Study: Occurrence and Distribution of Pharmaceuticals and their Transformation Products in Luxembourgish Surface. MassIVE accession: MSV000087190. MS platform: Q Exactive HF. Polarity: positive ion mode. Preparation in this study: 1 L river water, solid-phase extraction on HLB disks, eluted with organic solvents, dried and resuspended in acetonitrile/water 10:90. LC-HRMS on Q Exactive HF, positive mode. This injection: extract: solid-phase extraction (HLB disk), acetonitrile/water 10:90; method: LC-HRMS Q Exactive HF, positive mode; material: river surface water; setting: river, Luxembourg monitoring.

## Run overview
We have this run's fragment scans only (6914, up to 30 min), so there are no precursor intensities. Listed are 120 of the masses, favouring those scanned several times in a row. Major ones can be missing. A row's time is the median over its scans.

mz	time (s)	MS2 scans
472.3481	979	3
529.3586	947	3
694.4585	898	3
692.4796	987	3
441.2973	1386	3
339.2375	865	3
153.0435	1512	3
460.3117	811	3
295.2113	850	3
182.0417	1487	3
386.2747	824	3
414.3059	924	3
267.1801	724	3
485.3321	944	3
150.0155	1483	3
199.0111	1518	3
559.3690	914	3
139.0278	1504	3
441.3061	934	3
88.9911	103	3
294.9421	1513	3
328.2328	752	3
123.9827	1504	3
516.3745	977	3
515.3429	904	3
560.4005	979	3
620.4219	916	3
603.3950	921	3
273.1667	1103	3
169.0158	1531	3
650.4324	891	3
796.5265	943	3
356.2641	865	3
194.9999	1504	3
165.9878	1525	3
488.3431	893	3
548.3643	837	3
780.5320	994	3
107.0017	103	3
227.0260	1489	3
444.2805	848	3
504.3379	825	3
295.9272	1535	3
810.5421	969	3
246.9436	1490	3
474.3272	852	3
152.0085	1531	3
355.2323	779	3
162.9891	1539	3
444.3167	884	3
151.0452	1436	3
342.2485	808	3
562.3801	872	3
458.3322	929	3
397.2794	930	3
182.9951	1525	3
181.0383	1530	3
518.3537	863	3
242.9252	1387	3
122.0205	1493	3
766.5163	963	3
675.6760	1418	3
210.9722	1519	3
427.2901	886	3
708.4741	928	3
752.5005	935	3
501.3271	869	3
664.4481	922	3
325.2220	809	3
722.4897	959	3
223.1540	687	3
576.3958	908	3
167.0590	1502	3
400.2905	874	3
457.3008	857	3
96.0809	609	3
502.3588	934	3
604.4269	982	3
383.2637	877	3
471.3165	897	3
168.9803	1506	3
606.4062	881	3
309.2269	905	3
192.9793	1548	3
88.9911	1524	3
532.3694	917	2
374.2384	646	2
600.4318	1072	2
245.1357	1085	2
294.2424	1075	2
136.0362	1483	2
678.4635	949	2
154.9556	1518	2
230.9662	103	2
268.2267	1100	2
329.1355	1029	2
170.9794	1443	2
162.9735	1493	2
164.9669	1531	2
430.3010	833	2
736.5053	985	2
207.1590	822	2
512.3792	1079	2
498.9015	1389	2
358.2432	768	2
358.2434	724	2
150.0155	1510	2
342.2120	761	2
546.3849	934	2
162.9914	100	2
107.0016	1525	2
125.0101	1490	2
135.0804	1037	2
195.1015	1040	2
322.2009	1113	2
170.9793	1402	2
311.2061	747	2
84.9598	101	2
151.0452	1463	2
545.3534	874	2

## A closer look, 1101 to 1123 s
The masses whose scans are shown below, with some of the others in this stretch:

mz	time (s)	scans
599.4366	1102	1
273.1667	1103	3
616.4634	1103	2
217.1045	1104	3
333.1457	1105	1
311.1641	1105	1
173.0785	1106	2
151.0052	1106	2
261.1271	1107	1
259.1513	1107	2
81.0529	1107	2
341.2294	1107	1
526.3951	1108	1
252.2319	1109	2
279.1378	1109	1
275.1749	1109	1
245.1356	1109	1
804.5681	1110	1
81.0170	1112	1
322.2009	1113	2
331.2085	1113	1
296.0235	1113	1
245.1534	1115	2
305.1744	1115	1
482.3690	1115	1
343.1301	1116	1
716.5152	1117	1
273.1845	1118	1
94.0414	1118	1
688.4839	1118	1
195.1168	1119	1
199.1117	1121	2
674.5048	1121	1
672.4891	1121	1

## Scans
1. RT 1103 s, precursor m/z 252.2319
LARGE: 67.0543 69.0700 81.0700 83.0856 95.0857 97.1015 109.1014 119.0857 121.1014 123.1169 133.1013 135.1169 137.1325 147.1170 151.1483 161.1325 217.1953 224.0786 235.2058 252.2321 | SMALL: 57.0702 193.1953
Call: Precursor loses NH3 to 235.2058, H2O + NH3 to 217.1953. Fragments: 235.2058 C16H27O+, 217.1953 C16H25+, 95.0857 C7H11+. Likely formula C16H29NO ([M+H]+, ion C16H30NO+).

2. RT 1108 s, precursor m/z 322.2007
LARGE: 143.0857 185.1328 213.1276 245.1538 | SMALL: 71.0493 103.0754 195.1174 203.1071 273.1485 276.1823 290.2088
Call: Peaks explained: 213.1276 C15H17O+, 185.1328 C14H17+. Likely formula C18H24O4 ([M+NH4]+, ion C18H28NO4+).

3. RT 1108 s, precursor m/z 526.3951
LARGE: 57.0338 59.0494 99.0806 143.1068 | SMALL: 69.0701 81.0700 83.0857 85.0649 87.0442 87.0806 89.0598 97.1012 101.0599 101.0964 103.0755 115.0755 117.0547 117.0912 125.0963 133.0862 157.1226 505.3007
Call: Fragment formulas: 143.1068 C8H15O2+, 99.0806 C6H11O+, 59.0494 C3H7O+, 57.0338 C3H5O+. Likely formula C26H52O9 ([M+NH4]+, ion C26H56NO9+).

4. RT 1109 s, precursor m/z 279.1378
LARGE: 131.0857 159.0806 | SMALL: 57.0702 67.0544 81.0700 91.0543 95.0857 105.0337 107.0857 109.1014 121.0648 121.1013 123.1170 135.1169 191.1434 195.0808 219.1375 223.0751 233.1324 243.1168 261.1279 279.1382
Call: Assigned ions: 159.0806 C11H11O+, 131.0857 C10H11+, 105.0337 C7H5O+, 95.0857 C7H11+. The ion is C19H19O2+.

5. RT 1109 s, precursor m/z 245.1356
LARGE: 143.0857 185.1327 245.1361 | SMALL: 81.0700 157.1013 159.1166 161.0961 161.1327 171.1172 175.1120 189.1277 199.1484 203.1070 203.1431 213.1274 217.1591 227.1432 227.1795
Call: By mass alone: 157.1013 C12H13+, 143.0857 C11H11+. Candidate ion formulas, none certain: C16H21S+ 0.31. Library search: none.

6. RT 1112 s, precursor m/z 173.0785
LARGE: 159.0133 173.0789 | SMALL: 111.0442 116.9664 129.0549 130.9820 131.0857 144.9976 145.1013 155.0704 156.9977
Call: Ion formula probably C6H14NaO4+. This ion alone may not settle the call.

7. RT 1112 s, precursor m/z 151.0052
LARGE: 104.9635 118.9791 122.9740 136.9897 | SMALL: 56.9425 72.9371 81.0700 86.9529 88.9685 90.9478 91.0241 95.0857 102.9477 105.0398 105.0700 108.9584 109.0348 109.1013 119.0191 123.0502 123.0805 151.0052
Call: Likely inorganic or metal-containing ion.

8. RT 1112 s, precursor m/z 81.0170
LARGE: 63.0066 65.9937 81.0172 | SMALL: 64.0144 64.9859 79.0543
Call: Precursor loses H2O to 63.0066. Formula: undetermined. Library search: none.

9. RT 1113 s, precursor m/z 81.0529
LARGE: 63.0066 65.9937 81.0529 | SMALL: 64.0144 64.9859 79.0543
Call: Ion formula probably C5H6N+. What was isolated is the M+1 isotope of that ion.

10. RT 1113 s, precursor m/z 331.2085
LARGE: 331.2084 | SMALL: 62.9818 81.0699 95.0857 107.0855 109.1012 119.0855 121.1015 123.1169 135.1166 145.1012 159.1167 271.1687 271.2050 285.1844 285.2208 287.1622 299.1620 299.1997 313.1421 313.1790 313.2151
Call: By mass alone: 135.1166 C10H15+, 121.1015 C9H13+, 119.0855 C9H11+, 109.1012 C8H13+, 95.0857 C7H11+. Formula: undetermined. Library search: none.

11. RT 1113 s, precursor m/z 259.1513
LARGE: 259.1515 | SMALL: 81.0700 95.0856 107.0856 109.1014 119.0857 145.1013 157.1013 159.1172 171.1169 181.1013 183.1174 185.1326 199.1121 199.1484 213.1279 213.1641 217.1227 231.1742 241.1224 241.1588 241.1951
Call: By mass alone: 171.1169 C13H15+, 159.1172 C12H15+, 157.1013 C12H13+, 145.1013 C11H13+, 81.0700 C6H9+. Formula: undetermined. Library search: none.

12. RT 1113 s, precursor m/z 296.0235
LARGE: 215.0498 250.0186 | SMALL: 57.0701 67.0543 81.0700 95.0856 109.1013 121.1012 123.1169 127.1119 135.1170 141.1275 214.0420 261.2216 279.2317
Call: Precursor loses CH2O2 to 250.0186. Assigned ions: 250.0186 C13H10Cl2N+, 214.0420 C13H9ClN+, 81.0700 C6H9+, 57.0701 C4H9+. Likely Diclofenac, O=C(O)Cc1ccccc1Nc1c(Cl)cccc1Cl (C14H11Cl2NO2, [M+H]+). Likely class: Benzene and substituted derivatives.
Chance of each structure for C14H11Cl2NO2 [M+H]+:
  Diclofenac, O=C(O)Cc1ccccc1Nc1c(Cl)cccc1Cl 0.77
  2-[3-amino-2-(2,6-dichlorophenyl)phenyl]acetic acid, Nc1cccc(CC(=O)O)c1-c1c(Cl)cccc1Cl 0.05
  something else 0.18

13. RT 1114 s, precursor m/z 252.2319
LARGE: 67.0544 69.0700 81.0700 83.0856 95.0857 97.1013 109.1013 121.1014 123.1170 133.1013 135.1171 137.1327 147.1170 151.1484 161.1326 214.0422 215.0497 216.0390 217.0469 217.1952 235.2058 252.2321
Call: Precursor loses NH3 to 235.2058, H2O + NH3 to 217.1952. Peaks explained: 217.1952 C16H25+, 95.0857 C7H11+. Tentatively the lipid FA 16:2 amide (C16H29NO, [M+H]+).

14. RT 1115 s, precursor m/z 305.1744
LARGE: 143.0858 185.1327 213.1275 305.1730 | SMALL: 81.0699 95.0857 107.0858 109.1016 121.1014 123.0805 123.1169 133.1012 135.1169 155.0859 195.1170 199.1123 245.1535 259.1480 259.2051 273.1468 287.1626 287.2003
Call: Assigned product ions: 213.1275 C15H17O+, 199.1123 C14H15O+, 185.1327 C14H17+, 143.0858 C11H11+, 107.0858 C8H11+, 95.0857 C7H11+. The ion is C18H25O4+.

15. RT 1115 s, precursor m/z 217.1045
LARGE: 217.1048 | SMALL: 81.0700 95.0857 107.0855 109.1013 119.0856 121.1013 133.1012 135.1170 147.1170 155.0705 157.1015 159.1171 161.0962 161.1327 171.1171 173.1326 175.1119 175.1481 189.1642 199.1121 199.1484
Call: By mass alone: 171.1171 C13H15+, 157.1015 C12H13+, 133.1012 C10H13+, 119.0856 C9H11+, 107.0855 C8H11+. Formula: undetermined. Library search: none.

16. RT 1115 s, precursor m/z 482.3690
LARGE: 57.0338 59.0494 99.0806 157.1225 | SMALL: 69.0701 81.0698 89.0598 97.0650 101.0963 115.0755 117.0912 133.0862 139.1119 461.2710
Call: Assigned ions: 59.0494 C3H7O+, 57.0338 C3H5O+. Likely formula C24H48O8 ([M+NH4]+, ion C24H52NO8+). Likely class: Organooxygen compounds.
Chance of each structure for C24H48O8 [M+NH4]+:
  C=CCOCC(C)OCC(C)OCC(C)OCC(C)OCC(C)OCC(C)OCC(C)O (in silico) 0.22
  something else 0.78

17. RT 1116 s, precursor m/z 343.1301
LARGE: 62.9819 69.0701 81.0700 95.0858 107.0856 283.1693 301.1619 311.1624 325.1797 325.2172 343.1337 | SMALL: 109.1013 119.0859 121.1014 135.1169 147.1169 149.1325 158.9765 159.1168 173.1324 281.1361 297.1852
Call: Comes out with scan 2, and together they fit one molecule, C18H24O4, as [M+NH4]+ there and [M+K]+ here. So this ion is probably C18H24KO4+.

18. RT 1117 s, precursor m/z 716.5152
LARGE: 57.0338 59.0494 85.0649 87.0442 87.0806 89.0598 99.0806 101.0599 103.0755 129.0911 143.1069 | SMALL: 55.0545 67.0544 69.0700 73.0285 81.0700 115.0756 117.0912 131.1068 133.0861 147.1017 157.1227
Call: By mass alone: 143.1069 C8H15O2+, 101.0599 C5H9O2+, 85.0649 C5H9O+, 59.0494 C3H7O+, 57.0338 C3H5O+. Candidate ion formulas, none certain: C35H74NO13+ 0.24. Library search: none.

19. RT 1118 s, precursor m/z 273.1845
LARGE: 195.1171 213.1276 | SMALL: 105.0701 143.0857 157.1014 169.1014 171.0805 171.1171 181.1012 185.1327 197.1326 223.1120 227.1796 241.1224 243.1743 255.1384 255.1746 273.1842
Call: Assigned ions: 227.1796 C17H23+, 213.1276 C15H17O+, 195.1171 C15H15+. The ion is C18H25O2+.

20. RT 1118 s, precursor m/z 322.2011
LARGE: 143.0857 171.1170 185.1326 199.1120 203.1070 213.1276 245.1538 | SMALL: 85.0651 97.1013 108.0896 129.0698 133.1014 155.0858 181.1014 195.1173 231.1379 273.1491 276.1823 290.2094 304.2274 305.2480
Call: Fragments: 245.1538 C16H21O2+, 171.1170 C13H15+. Likely formula C18H24O4 ([M+NH4]+, ion C18H28NO4+).

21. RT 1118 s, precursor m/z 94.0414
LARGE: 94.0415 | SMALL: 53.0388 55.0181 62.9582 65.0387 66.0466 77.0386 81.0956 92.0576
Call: Precursor loses CO to 66.0466. By mass alone: 65.0387 C5H5+, 53.0388 C4H5+. Formula: undetermined. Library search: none.

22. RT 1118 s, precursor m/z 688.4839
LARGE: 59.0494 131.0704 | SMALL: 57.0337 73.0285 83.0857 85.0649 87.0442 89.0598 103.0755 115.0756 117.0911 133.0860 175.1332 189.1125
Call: Assigned ions: 131.0704 C6H11O3+, 59.0494 C3H7O+. Likely formula C33H66O13 ([M+NH4]+, ion C33H70NO13+). Likely class: Organooxygen compounds.
Chance of each structure for C33H66O13 [M+NH4]+:
  CC(O)COC(C)COC(C)COC(C)COC(C)COC(C)COC(C)COC(C)COC(C)COC(C)COC(C)C(=O)O (in silico) 0.10
  CC(O)COC(C)COC(C)COC(C)COC(C)COC(C)COC(C)COC(C)COC(C)COC(C)COCCC(=O)O 0.08
  something else 0.82

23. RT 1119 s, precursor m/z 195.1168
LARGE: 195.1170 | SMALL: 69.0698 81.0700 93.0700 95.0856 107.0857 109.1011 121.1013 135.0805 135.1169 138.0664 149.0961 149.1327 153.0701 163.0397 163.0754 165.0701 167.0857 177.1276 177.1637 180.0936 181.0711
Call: Fragment formulas: 167.0857 C13H11+, 165.0701 C13H9+, 153.0701 C12H9+, 107.0857 C8H11+, 95.0856 C7H11+, 81.0700 C6H9+. The ion is C15H15+.

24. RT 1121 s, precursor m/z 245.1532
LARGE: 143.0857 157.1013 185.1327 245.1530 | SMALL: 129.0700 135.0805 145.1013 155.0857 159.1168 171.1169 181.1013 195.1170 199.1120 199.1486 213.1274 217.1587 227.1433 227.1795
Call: Assigned product ions: 185.1327 C14H17+, 157.1013 C12H13+, 143.0857 C11H11+, 129.0700 C10H9+. The ion is C16H21O2+.

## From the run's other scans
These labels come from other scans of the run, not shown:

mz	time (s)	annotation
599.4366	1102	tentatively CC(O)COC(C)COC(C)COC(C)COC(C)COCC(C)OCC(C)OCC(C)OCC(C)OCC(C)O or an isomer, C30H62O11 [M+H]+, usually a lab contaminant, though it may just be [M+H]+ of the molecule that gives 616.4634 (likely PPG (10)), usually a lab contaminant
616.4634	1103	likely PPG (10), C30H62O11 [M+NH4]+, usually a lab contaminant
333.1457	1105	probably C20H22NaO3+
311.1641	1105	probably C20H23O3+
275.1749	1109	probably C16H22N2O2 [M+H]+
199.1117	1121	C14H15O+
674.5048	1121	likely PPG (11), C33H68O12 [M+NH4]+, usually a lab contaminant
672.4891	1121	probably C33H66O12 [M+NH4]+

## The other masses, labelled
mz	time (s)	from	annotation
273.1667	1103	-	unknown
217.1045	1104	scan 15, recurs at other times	unknown (perhaps background, or a peak's tail)
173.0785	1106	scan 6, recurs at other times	tentatively C6H14NaO4+ (perhaps background, or a peak's tail)
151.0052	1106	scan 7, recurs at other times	probably an inorganic or metal-containing ion (perhaps background, or a peak's tail)
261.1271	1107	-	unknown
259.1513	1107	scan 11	unknown
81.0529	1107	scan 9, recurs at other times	perhaps an isotope peak of C5H6N+ (perhaps background, or a peak's tail)
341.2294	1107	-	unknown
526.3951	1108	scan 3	probably C26H52O9 [M+NH4]+, in a PEG-type series, so probably a contaminant
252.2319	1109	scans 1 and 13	tentatively FA 16:2 amide, C16H29NO [M+H]+
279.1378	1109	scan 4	C19H19O2+
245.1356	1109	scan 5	unknown
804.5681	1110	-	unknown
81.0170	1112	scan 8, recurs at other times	unknown (perhaps background, or a peak's tail)
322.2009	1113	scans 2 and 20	probably C18H24O4 [M+NH4]+
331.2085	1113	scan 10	unknown
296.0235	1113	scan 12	likely Diclofenac, C14H11Cl2NO2 [M+H]+
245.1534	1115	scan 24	C16H21O2+
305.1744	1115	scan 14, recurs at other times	C18H25O4+ (perhaps background, or a peak's tail)
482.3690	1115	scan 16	probably C24H48O8 [M+NH4]+, in a PEG-type series, so probably a contaminant
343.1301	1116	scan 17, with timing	probably [M+K]+ of the molecule that gives 322.2009 (C18H24O4)
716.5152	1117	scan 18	unknown
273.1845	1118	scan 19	C18H25O2+
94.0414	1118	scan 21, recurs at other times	unknown (perhaps background, or a peak's tail)
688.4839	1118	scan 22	probably C33H66O13 [M+NH4]+, in a PEG-type series, so probably a contaminant
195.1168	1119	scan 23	C15H15+

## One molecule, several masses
- At 1113 s, 2 masses probably come from one molecule, C18H24O4: 322.2009 [M+NH4]+ and 343.1301 [M+K]+.